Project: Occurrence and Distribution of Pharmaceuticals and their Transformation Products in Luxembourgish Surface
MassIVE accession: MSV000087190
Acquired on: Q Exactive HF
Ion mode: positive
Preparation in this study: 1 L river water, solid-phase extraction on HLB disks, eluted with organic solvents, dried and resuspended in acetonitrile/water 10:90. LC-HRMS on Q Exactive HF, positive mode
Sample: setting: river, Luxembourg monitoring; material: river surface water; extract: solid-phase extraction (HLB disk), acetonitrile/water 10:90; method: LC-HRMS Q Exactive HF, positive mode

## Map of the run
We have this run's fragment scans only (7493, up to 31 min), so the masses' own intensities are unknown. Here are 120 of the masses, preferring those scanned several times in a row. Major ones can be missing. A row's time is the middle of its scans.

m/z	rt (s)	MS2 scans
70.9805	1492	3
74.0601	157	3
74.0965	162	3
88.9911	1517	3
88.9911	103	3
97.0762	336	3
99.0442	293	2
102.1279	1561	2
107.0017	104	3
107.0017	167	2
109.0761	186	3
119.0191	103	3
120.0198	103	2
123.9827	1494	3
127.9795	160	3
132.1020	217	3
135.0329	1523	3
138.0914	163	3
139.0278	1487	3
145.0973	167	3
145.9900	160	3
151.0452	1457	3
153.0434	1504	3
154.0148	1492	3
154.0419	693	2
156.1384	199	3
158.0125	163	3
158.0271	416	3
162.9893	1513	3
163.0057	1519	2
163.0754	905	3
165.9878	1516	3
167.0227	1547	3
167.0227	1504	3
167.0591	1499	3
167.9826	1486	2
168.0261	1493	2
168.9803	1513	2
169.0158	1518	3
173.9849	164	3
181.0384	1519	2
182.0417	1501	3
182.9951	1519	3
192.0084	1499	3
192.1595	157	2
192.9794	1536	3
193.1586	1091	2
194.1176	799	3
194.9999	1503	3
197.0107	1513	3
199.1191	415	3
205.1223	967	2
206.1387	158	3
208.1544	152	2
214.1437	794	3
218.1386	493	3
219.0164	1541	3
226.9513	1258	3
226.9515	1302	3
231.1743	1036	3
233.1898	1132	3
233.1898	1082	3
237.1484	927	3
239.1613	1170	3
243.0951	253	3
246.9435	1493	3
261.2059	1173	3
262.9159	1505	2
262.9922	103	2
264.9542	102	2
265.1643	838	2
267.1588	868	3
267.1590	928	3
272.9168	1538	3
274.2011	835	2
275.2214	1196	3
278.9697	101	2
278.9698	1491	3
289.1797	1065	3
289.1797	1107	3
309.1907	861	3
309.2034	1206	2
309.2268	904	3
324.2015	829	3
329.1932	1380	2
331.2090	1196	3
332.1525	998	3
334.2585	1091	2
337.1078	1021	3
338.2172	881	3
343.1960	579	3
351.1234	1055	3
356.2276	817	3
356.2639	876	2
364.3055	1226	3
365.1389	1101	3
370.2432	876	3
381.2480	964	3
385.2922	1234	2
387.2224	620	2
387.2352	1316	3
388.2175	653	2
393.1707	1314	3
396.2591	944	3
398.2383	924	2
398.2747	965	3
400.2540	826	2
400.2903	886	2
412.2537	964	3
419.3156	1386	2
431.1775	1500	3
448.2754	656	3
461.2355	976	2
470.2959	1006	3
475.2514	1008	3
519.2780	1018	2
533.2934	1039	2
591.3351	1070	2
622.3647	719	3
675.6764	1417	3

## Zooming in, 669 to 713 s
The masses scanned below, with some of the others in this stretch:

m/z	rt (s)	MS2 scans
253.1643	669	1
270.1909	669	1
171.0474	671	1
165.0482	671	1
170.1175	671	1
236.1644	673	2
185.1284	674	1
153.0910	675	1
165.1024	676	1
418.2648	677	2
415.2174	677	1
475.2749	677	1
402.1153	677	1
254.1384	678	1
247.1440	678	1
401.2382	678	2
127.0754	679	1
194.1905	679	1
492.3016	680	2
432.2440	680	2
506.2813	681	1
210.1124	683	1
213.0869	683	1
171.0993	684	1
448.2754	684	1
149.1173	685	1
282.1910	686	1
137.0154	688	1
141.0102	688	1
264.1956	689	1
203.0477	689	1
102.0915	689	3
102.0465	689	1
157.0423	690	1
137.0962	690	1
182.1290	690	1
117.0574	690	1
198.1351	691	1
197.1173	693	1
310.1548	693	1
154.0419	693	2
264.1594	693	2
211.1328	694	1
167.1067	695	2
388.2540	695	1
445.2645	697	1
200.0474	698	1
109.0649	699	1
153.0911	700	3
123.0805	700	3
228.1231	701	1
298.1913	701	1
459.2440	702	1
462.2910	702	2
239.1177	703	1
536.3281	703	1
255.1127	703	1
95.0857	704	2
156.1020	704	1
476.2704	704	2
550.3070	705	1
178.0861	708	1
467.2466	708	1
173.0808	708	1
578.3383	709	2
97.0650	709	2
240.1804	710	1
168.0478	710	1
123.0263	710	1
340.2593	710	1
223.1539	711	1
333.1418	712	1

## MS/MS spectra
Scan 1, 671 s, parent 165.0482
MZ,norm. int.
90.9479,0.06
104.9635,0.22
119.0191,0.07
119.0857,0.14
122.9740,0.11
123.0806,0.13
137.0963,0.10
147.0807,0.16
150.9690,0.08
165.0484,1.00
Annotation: Unknown.

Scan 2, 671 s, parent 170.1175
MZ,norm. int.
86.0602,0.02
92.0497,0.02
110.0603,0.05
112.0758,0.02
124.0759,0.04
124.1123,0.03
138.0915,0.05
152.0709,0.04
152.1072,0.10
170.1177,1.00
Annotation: The ion is C9H16NO2+. (p = 0.99).
Peak assignments: 86.0602 C4H8NO+ (loss of C5H8O) | 92.0497 C6H6N+ | 110.0603 C6H8NO+ (loss of C3H8O) | 112.0758 C6H10NO+ (loss of C3H6O) | 124.0759 C7H10NO+ (loss of C2H6O) | 124.1123 C8H14N+ (loss of CH2O2) | 138.0915 C8H12NO+ (loss of CH4O) | 152.1072 C9H14NO+ (loss of H2O) | 170.1177 precursor

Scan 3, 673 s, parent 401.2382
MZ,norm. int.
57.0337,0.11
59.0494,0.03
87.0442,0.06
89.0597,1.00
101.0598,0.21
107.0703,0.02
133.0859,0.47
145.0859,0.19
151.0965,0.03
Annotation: Ion C17H37O10+, likely [M+H]+ of C17H36O10; structure open. (p = 1.00).
Peak assignments: 57.0337 C3H5O+ | 87.0442 C4H7O2+ | 89.0597 C4H9O2+ | 101.0598 C5H9O2+ | 133.0859 C6H13O3+ | 145.0859 C7H13O3+
Chance of each structure for C17H36O10 [M+H]+: OCCOCCOCCOCCOCC(O)COCCOCCOCCO (in silico), p=0.08 | OCCOCCOCCOCCOCC(CO)OCCOCCOCCO (in silico), p=0.03 | other, p=0.89

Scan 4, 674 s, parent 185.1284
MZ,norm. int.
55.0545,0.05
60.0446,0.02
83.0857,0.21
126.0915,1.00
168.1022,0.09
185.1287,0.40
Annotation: The ion is C9H17N2O2+. (p = 0.94).
Peak assignments: 55.0545 C4H7+ (loss of C5H10N2O2) | 83.0857 C6H11+ (loss of C3H6N2O2) | 126.0915 C7H12NO+ (loss of C2H5NO) | 168.1022 C9H14NO2+ (loss of NH3) | 185.1287 precursor

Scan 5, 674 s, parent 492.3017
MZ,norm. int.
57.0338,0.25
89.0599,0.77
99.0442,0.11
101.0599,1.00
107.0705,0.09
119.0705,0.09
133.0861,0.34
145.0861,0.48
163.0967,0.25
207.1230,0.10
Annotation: Ion C20H46NO12+, likely [M+NH4]+ of C20H42O12; structure open. (p = 0.99).
Peak assignments: 57.0338 C3H5O+ | 89.0599 C4H9O2+ | 99.0442 C5H7O2+ | 101.0599 C5H9O2+ | 107.0705 C4H11O3+ | 119.0705 C5H11O3+ | 133.0861 C6H13O3+ | 145.0861 C7H13O3+ | 163.0967 C7H15O4+ | 207.1230 C9H19O5+
Chance of each structure for C20H42O12 [M+NH4]+: OCCOCCOCCOCC(O)COCCOCC(O)COCCOCCOCCO (in silico), p=0.14 | other, p=0.86

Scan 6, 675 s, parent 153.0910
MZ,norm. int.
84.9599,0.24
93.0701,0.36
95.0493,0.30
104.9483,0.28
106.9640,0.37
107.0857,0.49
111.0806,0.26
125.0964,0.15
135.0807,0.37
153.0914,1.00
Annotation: The ion is C9H13O2+. (p = 0.96).
Peak assignments: 93.0701 C7H9+ (loss of C2H4O2) | 95.0493 C6H7O+ (loss of C3H6O) | 107.0857 C8H11+ (loss of CH2O2) | 111.0806 C7H11O+ (loss of C2H2O) | 125.0964 C8H13O+ (loss of CO) | 135.0807 C9H11O+ (loss of H2O) | 153.0914 precursor

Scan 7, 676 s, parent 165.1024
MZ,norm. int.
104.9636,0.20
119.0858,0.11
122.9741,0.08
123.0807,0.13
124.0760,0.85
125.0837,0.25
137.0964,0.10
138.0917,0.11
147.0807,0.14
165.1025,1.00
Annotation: The ion is C9H13N2O+. (p = 0.99).
Peak assignments: 123.0807 C8H11O+ (loss of CH2N2) | 124.0760 C7H10NO+ (loss of C2H3N) | 138.0917 C8H12NO+ (loss of HCN) | 165.1025 precursor

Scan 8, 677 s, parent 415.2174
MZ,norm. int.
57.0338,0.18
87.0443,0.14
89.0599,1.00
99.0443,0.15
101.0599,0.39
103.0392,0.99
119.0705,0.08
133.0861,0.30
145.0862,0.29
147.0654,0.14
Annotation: Ion C17H35O11+, likely [M+H]+ of C17H34O11; structure open. (p = 0.99). Class: Glycerolipids.
Peak assignments: 57.0338 C3H5O+ | 87.0443 C4H7O2+ | 89.0599 C4H9O2+ | 99.0443 C5H7O2+ | 101.0599 C5H9O2+ | 103.0392 C4H7O3+ | 119.0705 C5H11O3+ | 133.0861 C6H13O3+ | 145.0862 C7H13O3+ | 147.0654 C6H11O4+

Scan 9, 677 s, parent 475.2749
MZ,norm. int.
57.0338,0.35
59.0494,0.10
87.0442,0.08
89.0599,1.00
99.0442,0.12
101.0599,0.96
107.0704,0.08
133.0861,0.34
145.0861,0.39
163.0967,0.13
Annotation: Comes out with scan 5, and together they fit one molecule, C20H42O12, as [M+NH4]+ there and [M+H]+ here. So this ion is probably C20H43O12+.
Peak assignments: 57.0338 C3H5O+ | 59.0494 C3H7O+ | 87.0442 C4H7O2+ | 89.0599 C4H9O2+ | 99.0442 C5H7O2+ | 101.0599 C5H9O2+ | 107.0704 C4H11O3+ | 133.0861 C6H13O3+ | 145.0861 C7H13O3+ | 163.0967 C7H15O4+

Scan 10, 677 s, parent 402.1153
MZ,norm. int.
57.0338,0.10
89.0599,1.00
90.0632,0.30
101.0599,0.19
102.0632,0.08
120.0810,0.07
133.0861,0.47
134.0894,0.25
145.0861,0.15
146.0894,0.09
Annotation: Small ions: 145.0861 C7H13O3+, 133.0861 C6H13O3+, 120.0810 C8H10N+, 101.0599 C5H9O2+, 89.0599 C4H9O2+, 57.0338 C3H5O+.

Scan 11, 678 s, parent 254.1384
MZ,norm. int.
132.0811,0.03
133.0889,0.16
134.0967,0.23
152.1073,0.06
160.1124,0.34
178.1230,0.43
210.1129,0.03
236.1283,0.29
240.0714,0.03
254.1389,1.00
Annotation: Ion C13H20NO4+, likely [M+H]+ of C13H19NO4; structure open. (p = 0.99). Class: Benzene and substituted derivatives.
Peak assignments: 132.0811 C9H10N+ (loss of C4H10O4) | 133.0889 C9H11N+• | 134.0967 C9H12N+ (loss of C4H8O4) | 152.1073 C9H14NO+ (loss of C4H6O3) | 160.1124 C11H14N+ (loss of C2H6O4) | 178.1230 C11H16NO+ (loss of C2H4O3) | 210.1129 C11H16NO3+ (loss of C2H4O) | 236.1283 C13H18NO3+ (loss of H2O) | 254.1389 precursor
Chance of each structure for C13H19NO4 [M+H]+: Cc1cccc(N(CCO)CCOCC(=O)O)c1 (in silico), p=0.12 | other, p=0.88

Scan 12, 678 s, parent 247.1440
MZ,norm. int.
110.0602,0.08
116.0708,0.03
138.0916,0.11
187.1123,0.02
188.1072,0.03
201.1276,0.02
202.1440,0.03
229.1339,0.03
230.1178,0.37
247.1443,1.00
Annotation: The ion is C14H19N2O2+. (p = 0.91).
Peak assignments: 110.0602 C6H8NO+ (loss of C8H11NO) | 116.0708 C5H10NO2+ (loss of C9H9N) | 138.0916 C8H12NO+ (loss of C6H7NO) | 187.1123 C13H15O+ (loss of CH4N2O) | 188.1072 C12H14NO+ (loss of C2H5NO) | 229.1339 C14H17N2O+ (loss of H2O) | 230.1178 C14H16NO2+ (loss of NH3) | 247.1443 precursor

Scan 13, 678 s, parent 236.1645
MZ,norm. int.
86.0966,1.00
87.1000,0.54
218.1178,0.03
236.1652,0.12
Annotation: Ion C14H22NO2+, likely [M+H]+ of C14H21NO2; structure open. (p = 0.95).
Peak assignments: 86.0966 C5H12N+ (loss of C9H10O2) | 236.1652 precursor
Chance of each structure for C14H21NO2 [M+H]+: 3-(diethylamino)-1-(4-methoxyphenyl)propan-1-one, CCN(CC)CCC(=O)c1ccc(OC)cc1, p=0.17 | other, p=0.83

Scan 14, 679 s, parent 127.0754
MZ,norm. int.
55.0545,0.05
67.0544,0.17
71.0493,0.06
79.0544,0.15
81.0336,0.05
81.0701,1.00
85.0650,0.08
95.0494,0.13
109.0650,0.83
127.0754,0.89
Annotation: The ion is C7H11O2+. (p = 1.00).
Peak assignments: 55.0545 C4H7+ (loss of C3H4O2) | 67.0544 C5H7+ (loss of C2H4O2) | 71.0493 C4H7O+ (loss of C3H4O) | 79.0544 C6H7+ (loss of CH4O2) | 81.0336 C5H5O+ (loss of C2H6O) | 81.0701 C6H9+ (loss of CH2O2) | 85.0650 C5H9O+ (loss of C2H2O) | 95.0494 C6H7O+ (loss of CH4O) | 109.0650 C7H9O+ (loss of H2O) | 127.0754 precursor

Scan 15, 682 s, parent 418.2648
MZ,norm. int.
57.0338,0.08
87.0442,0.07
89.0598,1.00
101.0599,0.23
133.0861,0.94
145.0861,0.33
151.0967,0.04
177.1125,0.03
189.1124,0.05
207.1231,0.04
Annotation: Elutes with scan 3, and the two masses fit one molecule, C17H36O10, as [M+H]+ there and [M+NH4]+ here. So this ion is probably C17H40NO10+.
Peak assignments: 57.0338 C3H5O+ | 87.0442 C4H7O2+ | 89.0598 C4H9O2+ | 101.0599 C5H9O2+ | 133.0861 C6H13O3+ | 145.0861 C7H13O3+ | 151.0967 C6H15O4+ | 189.1124 C9H17O4+ | 207.1231 C9H19O5+
Chance of each structure for C17H36O10 [M+NH4]+: OCCOCCOCCOCCOCCOCC(O)COCCOCCO (in silico), p=0.08 | OCCOCCOCCOCCOCC(O)COCCOCCOCCO (in silico), p=0.07 | other, p=0.85

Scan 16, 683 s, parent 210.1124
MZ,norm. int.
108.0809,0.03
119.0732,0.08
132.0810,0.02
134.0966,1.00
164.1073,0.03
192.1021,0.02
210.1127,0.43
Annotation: Ion C11H16NO3+, likely [M+H]+ of C11H15NO3; structure open. (p = 0.97).
Peak assignments: 134.0966 C9H12N+ (loss of C2H4O3) | 210.1127 precursor
Chance of each structure for C11H15NO3 [M+H]+: CCc1ccc(CCOC(=O)CO)nc1 (in silico), p=0.11 | other, p=0.89

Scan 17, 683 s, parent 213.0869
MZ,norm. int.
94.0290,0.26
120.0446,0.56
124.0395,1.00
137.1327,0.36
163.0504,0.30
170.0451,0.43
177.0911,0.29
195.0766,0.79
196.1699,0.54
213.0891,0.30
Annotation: Ion C9H13N2O4+, likely [M+H]+ of C9H12N2O4; structure open. (p = 0.95).
Peak assignments: 94.0290 C5H4NO+ (loss of C4H9NO3) | 120.0446 C7H6NO+ (loss of C2H7NO3) | 124.0395 C6H6NO2+ (loss of C3H7NO2) | 163.0504 C8H7N2O2+ | 170.0451 C7H8NO4+ (loss of C2H5N) | 195.0766 C9H11N2O3+ (loss of H2O) | 213.0891 precursor
Chance of each structure for C9H12N2O4 [M+H]+: CON=C(C(=O)NCCO)c1ccco1 (in silico), p=0.16 | other, p=0.84

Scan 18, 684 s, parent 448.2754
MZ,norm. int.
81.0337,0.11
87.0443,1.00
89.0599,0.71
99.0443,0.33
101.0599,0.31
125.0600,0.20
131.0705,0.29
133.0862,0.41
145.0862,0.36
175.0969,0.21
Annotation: Ion C18H42NO11+, likely [M+NH4]+ of C18H38O11; structure open. (p = 0.96).
Peak assignments: 81.0337 C5H5O+ | 87.0443 C4H7O2+ | 89.0599 C4H9O2+ | 99.0443 C5H7O2+ | 101.0599 C5H9O2+ | 125.0600 C7H9O2+ | 131.0705 C6H11O3+ | 133.0862 C6H13O3+ | 145.0862 C7H13O3+ | 175.0969 C8H15O4+

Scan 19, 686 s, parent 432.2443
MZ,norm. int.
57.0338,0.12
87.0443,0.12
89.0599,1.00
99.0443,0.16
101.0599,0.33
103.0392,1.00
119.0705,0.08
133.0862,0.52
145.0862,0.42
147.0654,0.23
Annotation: Elutes with scan 8, and the two masses fit one molecule, C17H34O11, as [M+H]+ there and [M+NH4]+ here. The ion is then C17H38NO11+.
Peak assignments: 57.0338 C3H5O+ | 87.0443 C4H7O2+ | 89.0599 C4H9O2+ | 99.0443 C5H7O2+ | 101.0599 C5H9O2+ | 103.0392 C4H7O3+ | 119.0705 C5H11O3+ | 133.0862 C6H13O3+ | 145.0862 C7H13O3+ | 147.0654 C6H11O4+

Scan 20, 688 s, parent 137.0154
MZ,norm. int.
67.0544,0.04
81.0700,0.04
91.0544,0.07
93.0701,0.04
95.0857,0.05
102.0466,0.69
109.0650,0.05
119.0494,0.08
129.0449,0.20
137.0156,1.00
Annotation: The ion is C8H6Cl+. May be an in-source fragment. (p = 0.97).
Peak assignments: 102.0466 C8H6+• | 137.0156 precursor

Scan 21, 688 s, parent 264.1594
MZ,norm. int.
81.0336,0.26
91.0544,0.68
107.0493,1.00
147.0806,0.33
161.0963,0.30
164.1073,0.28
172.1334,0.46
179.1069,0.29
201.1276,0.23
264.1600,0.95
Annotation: The ion is C15H22NO3+. (p = 1.00).
Peak assignments: 81.0336 C5H5O+ (loss of C10H17NO2) | 91.0544 C7H7+ (loss of C8H15NO3) | 107.0493 C7H7O+ (loss of C8H15NO2) | 147.0806 C10H11O+ (loss of C5H11NO2) | 161.0963 C11H13O+ (loss of C4H9NO2) | 164.1073 C10H14NO+ (loss of C5H8O2) | 172.1334 C9H18NO2+ (loss of C6H4O) | 179.1069 C11H15O2+ (loss of C4H7NO) | 201.1276 C14H17O+ (loss of CH5NO2) | 264.1600 precursor

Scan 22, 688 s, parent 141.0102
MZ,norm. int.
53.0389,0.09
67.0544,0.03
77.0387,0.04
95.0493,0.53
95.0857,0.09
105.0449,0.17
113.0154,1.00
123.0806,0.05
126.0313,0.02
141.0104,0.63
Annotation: Ion C7H6ClO+, likely [M+H]+ of C7H5ClO; structure open. (p = 0.96). Class: Benzene and substituted derivatives.
Peak assignments: 53.0389 C4H5+ (loss of C3HClO) | 77.0387 C6H5+ (loss of CHClO) | 113.0154 C6H6Cl+ (loss of CO) | 141.0104 precursor
Chance of each structure for C7H5ClO [M+H]+: 4-Chlorobenzaldehyde, O=Cc1ccc(Cl)cc1, p=0.41 | 2-Chlorobenzaldehyde, O=Cc1ccccc1Cl, p=0.13 | 3-chlorobenzaldehyde, O=Cc1cccc(Cl)c1, p=0.10 | other, p=0.36

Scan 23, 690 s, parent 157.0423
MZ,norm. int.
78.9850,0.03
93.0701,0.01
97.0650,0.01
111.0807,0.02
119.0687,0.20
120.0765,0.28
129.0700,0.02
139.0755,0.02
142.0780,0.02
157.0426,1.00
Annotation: Not annotated.

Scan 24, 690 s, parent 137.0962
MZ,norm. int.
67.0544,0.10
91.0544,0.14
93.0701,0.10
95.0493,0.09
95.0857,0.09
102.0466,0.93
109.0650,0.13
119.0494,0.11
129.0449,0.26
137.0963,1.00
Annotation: The ion is C9H13O+.

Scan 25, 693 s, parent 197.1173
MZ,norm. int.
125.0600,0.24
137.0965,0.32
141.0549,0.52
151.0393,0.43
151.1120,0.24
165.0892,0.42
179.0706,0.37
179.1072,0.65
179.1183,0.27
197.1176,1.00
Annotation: Neutral losses: H2O to 179.1072, CH2O2 to 151.1120, C4H8 to 141.0549, C2H4O2 to 137.0965. Small ions: 151.1120 C10H15O+, 141.0549 C7H9O3+, 137.0965 C9H13O+, 125.0600 C7H9O2+.

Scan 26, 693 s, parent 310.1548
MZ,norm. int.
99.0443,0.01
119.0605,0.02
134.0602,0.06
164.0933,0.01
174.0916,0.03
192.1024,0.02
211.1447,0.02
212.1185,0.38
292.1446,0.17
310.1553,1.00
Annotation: Ion C18H20N3O2+, likely [M+H]+ of C18H19N3O2; structure open. (p = 0.94). Class: Benzene and substituted derivatives.
Peak assignments: 119.0605 C7H7N2+ (loss of C11H13NO2) | 134.0602 C8H8NO+ (loss of C10H12N2O) | 174.0916 C11H12NO+ (loss of C7H8N2O) | 192.1024 C11H14NO2+ (loss of C7H6N2) | 212.1185 C13H14N3+ (loss of C5H6O2) | 292.1446 C18H18N3O+ (loss of H2O) | 310.1553 precursor
Chance of each structure for C18H19N3O2 [M+H]+: CC(=O)CCC(=O)NC(=Nc1ccccc1)Nc1ccccc1 (in silico), p=0.16 | other, p=0.84

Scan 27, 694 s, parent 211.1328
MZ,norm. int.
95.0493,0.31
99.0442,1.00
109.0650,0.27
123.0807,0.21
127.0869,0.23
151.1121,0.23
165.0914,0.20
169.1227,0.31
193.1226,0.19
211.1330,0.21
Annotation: The ion is C12H19O3+. (p = 1.00).
Peak assignments: 95.0493 C6H7O+ (loss of C6H12O2) | 99.0442 C5H7O2+ (loss of C7H12O) | 109.0650 C7H9O+ (loss of C5H10O2) | 123.0807 C8H11O+ (loss of C4H8O2) | 151.1121 C10H15O+ (loss of C2H4O2) | 165.0914 C10H13O2+ (loss of C2H6O) | 169.1227 C10H17O2+ (loss of C2H2O) | 193.1226 C12H17O2+ (loss of H2O) | 211.1330 precursor

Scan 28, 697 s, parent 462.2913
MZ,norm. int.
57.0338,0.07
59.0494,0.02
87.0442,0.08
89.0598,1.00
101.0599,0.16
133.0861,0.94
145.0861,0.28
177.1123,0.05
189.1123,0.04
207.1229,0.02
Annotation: Ion C19H44NO11+, likely [M+NH4]+ of C19H40O11; structure open. (p = 0.99). Class: Glycerolipids.
Peak assignments: 57.0338 C3H5O+ | 87.0442 C4H7O2+ | 89.0598 C4H9O2+ | 101.0599 C5H9O2+ | 133.0861 C6H13O3+ | 145.0861 C7H13O3+ | 177.1123 C8H17O4+
Chance of each structure for C19H40O11 [M+NH4]+: OCCOCCOCCOCCOCC(O)COCCOCCOCCOCCO (in silico), p=0.06 | OCCOCCOCCOCCOCCOCC(O)COCCOCCOCCO (in silico), p=0.05 | other, p=0.89

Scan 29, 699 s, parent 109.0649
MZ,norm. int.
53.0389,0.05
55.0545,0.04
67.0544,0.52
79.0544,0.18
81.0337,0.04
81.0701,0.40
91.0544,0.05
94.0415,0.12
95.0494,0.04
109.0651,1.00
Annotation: The ion is C7H9O+. (p = 1.00).
Peak assignments: 53.0389 C4H5+ (loss of C3H4O) | 55.0545 C4H7+ (loss of C3H2O) | 67.0544 C5H7+ (loss of C2H2O) | 79.0544 C6H7+ (loss of CH2O) | 81.0337 C5H5O+ (loss of C2H4) | 81.0701 C6H9+ (loss of CO) | 91.0544 C7H7+ (loss of H2O) | 94.0415 C6H6O+• | 95.0494 C6H7O+ (loss of CH2) | 109.0651 precursor

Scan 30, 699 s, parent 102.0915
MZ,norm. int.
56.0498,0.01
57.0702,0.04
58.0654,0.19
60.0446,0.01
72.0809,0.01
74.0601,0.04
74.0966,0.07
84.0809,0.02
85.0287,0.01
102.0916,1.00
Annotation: The ion is C5H12NO+. (p = 1.00).
Peak assignments: 56.0498 C3H6N+ (loss of C2H6O) | 57.0702 C4H9+ (loss of CH3NO) | 58.0654 C3H8N+ (loss of C2H4O) | 60.0446 C2H6NO+ (loss of C3H6) | 72.0809 C4H10N+ (loss of CH2O) | 74.0601 C3H8NO+ (loss of C2H4) | 74.0966 C4H12N+ (loss of CO) | 84.0809 C5H10N+ (loss of H2O) | 102.0916 precursor

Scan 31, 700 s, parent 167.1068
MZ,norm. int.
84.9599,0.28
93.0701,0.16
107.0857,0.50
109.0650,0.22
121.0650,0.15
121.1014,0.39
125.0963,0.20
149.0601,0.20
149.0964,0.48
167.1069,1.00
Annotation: The ion is C10H15O2+. (p = 1.00).
Peak assignments: 93.0701 C7H9+ (loss of C3H6O2) | 107.0857 C8H11+ (loss of C2H4O2) | 109.0650 C7H9O+ (loss of C3H6O) | 121.0650 C8H9O+ (loss of C2H6O) | 121.1014 C9H13+ (loss of CH2O2) | 125.0963 C8H13O+ (loss of C2H2O) | 149.0964 C10H13O+ (loss of H2O) | 167.1069 precursor

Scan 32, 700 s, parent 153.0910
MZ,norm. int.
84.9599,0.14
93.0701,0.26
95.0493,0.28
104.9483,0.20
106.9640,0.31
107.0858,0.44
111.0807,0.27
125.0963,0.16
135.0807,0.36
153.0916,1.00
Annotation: The ion is C9H13O2+. (p = 0.96).
Peak assignments: 93.0701 C7H9+ (loss of C2H4O2) | 95.0493 C6H7O+ (loss of C3H6O) | 107.0858 C8H11+ (loss of CH2O2) | 111.0807 C7H11O+ (loss of C2H2O) | 125.0963 C8H13O+ (loss of CO) | 135.0807 C9H11O+ (loss of H2O) | 153.0916 precursor

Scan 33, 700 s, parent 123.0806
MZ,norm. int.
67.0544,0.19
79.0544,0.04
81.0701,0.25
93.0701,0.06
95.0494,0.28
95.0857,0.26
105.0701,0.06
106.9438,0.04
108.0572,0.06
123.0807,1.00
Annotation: The ion is C8H11O+. (p = 1.00). Class: Phenols.
Peak assignments: 67.0544 C5H7+ (loss of C3H4O) | 79.0544 C6H7+ (loss of C2H4O) | 81.0701 C6H9+ (loss of C2H2O) | 93.0701 C7H9+ (loss of CH2O) | 95.0494 C6H7O+ (loss of C2H4) | 95.0857 C7H11+ (loss of CO) | 105.0701 C8H9+ (loss of H2O) | 108.0572 C7H8O+• | 123.0807 precursor

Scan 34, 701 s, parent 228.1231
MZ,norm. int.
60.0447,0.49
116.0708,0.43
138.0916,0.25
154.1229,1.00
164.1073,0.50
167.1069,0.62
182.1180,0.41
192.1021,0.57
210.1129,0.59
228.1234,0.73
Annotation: The ion is C11H18NO4+. (p = 1.00).
Peak assignments: 60.0447 C2H6NO+ (loss of C9H12O3) | 116.0708 C5H10NO2+ (loss of C6H8O2) | 138.0916 C8H12NO+ (loss of C3H6O3) | 154.1229 C9H16NO+ (loss of C2H2O3) | 164.1073 C10H14NO+ (loss of CH2O2 + H2O) | 167.1069 C10H15O2+ (loss of CH3NO2) | 182.1180 C10H16NO2+ (loss of CH2O2) | 192.1021 C11H14NO2+ (loss of 2 H2O) | 210.1129 C11H16NO3+ (loss of H2O) | 228.1234 precursor

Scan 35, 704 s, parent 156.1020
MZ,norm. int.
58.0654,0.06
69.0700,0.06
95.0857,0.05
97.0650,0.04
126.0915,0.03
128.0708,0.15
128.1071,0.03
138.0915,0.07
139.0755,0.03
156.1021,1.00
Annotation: The ion is C8H14NO2+. (p = 1.00).
Peak assignments: 58.0654 C3H8N+ (loss of C5H6O2) | 69.0700 C5H9+ (loss of C3H5NO2) | 95.0857 C7H11+ (loss of CH3NO2) | 97.0650 C6H9O+ (loss of C2H5NO) | 126.0915 C7H12NO+ (loss of CH2O) | 128.0708 C6H10NO2+ (loss of C2H4) | 128.1071 C7H14NO+ (loss of CO) | 138.0915 C8H12NO+ (loss of H2O) | 139.0755 C8H11O2+ (loss of NH3) | 156.1021 precursor

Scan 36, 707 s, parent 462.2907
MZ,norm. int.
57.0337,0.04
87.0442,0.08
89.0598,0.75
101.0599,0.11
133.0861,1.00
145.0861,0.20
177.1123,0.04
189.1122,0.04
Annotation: Ion C19H44NO11+, likely [M+NH4]+ of C19H40O11; structure open. (p = 0.99). Class: Glycerolipids.
Peak assignments: 87.0442 C4H7O2+ | 89.0598 C4H9O2+ | 101.0599 C5H9O2+ | 133.0861 C6H13O3+ | 145.0861 C7H13O3+
Chance of each structure for C19H40O11 [M+NH4]+: OCCOCCOCCOCCOCC(O)COCCOCCOCCOCCO (in silico), p=0.06 | OCCOCCOCCOCCOCCOCC(O)COCCOCCOCCO (in silico), p=0.05 | other, p=0.89

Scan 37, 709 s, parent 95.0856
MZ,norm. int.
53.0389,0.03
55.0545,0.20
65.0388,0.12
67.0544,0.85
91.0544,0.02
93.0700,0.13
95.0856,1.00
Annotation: The ion is C7H11+. (p = 1.00).
Peak assignments: 55.0545 C4H7+ (loss of C3H4) | 65.0388 C5H5+ (loss of C2H6) | 67.0544 C5H7+ (loss of C2H4) | 95.0856 precursor

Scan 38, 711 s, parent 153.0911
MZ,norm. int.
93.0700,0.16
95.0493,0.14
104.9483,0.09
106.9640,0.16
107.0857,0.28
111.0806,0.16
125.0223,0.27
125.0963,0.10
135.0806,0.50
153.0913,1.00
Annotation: The ion is C9H13O2+. (p = 0.96).
Peak assignments: 93.0700 C7H9+ (loss of C2H4O2) | 95.0493 C6H7O+ (loss of C3H6O) | 107.0857 C8H11+ (loss of CH2O2) | 111.0806 C7H11O+ (loss of C2H2O) | 125.0963 C8H13O+ (loss of CO) | 135.0806 C9H11O+ (loss of H2O) | 153.0913 precursor

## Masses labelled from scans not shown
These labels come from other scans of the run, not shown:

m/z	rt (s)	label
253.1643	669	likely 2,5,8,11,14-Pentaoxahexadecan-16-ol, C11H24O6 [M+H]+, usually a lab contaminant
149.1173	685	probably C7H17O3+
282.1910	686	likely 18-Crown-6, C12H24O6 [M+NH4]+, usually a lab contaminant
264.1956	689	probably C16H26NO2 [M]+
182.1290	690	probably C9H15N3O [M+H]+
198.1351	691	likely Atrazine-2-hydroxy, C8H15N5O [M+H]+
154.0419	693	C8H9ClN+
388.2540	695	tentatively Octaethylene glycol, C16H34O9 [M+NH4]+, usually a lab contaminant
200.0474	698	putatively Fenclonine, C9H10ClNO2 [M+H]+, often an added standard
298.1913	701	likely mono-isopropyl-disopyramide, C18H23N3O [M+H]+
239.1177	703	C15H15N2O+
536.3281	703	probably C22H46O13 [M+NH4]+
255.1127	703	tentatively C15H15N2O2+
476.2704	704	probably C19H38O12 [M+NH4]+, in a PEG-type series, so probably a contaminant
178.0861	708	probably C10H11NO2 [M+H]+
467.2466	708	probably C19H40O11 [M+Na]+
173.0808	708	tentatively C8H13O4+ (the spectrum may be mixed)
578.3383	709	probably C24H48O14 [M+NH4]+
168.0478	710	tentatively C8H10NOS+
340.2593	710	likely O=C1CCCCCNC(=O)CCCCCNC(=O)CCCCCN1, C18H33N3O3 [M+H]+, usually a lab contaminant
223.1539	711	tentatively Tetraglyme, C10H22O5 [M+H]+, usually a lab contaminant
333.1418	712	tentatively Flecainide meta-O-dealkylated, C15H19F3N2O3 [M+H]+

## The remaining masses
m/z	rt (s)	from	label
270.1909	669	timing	probably [M+NH4]+ of the molecule that gives 253.1643 (likely 2,5,8,11,14-Pentaoxahexadecan-16-ol), usually a lab contaminant
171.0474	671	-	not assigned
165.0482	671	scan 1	not assigned
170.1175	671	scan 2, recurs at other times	C9H16NO2+ (perhaps background, or a peak's tail)
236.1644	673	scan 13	probably C14H21NO2 [M+H]+
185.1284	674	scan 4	C9H17N2O2+
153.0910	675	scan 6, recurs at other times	C9H13O2+ (perhaps background, or a peak's tail)
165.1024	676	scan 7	C9H13N2O+
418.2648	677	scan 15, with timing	probably [M+NH4]+ of the molecule that gives 401.2382 (C17H36O10)
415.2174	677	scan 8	probably C17H34O11 [M+H]+
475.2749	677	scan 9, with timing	probably [M+H]+ of the molecule that gives 492.3016 (C20H42O12)
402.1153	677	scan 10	not assigned
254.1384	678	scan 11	probably C13H19NO4 [M+H]+
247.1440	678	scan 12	C14H19N2O2+
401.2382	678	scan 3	probably C17H36O10 [M+H]+
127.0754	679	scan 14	C7H11O2+
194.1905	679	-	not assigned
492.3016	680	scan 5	probably C20H42O12 [M+NH4]+
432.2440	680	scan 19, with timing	probably [M+NH4]+ of the molecule that gives 415.2174 (C17H34O11)
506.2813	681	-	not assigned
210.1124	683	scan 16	probably C11H15NO3 [M+H]+
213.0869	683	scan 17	probably C9H12N2O4 [M+H]+
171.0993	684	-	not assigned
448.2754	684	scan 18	probably C18H38O11 [M+NH4]+
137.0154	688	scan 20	probably C8H6Cl+
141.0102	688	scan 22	probably C7H5ClO [M+H]+
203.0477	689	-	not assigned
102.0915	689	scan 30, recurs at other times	C5H12NO+ (perhaps background, or a peak's tail)
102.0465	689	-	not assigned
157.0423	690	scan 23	not assigned
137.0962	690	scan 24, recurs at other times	probably C9H13O+ (perhaps background, or a peak's tail)
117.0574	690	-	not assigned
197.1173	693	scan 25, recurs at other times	not assigned (perhaps background, or a peak's tail)
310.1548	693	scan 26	probably C18H19N3O2 [M+H]+
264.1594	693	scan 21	C15H22NO3+
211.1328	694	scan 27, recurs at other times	C12H19O3+ (perhaps background, or a peak's tail)
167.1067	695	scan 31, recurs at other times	C10H15O2+ (perhaps background, or a peak's tail)
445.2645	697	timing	probably [M+H]+ of the molecule that gives 462.2910 (C19H40O11), in a PEG-type series, so probably a contaminant
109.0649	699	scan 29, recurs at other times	C7H9O+ (perhaps background, or a peak's tail)
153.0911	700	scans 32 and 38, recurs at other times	C9H13O2+ (perhaps background, or a peak's tail)
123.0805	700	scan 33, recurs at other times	C8H11O+ (perhaps background, or a peak's tail)
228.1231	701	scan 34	C11H18NO4+
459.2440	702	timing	probably [M+H]+ of the molecule that gives 476.2704 (C19H38O12), in a PEG-type series, so probably a contaminant
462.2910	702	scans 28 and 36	probably C19H40O11 [M+NH4]+, in a PEG-type series, so probably a contaminant
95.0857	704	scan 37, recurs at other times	C7H11+ (perhaps background, or a peak's tail)
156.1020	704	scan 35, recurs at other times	C8H14NO2+ (perhaps background, or a peak's tail)
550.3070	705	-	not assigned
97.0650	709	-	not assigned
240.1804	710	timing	probably [M+NH4]+ of the molecule that gives 223.1539 (tentatively Tetraglyme), usually a lab contaminant
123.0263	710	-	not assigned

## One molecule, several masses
- At 669 s, 2 masses probably come from one molecule, likely 2,5,8,11,14-Pentaoxahexadecan-16-ol (C11H24O6), usually a lab contaminant: 253.1643 [M+H]+ and 270.1909 [M+NH4]+.
- At 677 s, 2 masses probably come from one molecule, C17H34O11: 415.2174 [M+H]+ and 432.2440 [M+NH4]+.
- At 678 s, 2 masses probably come from one molecule, C17H36O10: 401.2382 [M+H]+ and 418.2648 [M+NH4]+.
- At 680 s, 2 masses probably come from one molecule, C20H42O12: 492.3016 [M+NH4]+ and 475.2749 [M+H]+.
- At 702 s, 2 masses probably come from one molecule, C19H40O11, in a PEG-type series, so probably a contaminant: 462.2910 [M+NH4]+ and 445.2645 [M+H]+.
- At 704 s, 2 masses probably come from one molecule, C19H38O12, in a PEG-type series, so probably a contaminant: 476.2704 [M+NH4]+ and 459.2440 [M+H]+.
- At 711 s, 2 masses probably come from one molecule, tentatively Tetraglyme (C10H22O5), usually a lab contaminant: 223.1539 [M+H]+ and 240.1804 [M+NH4]+.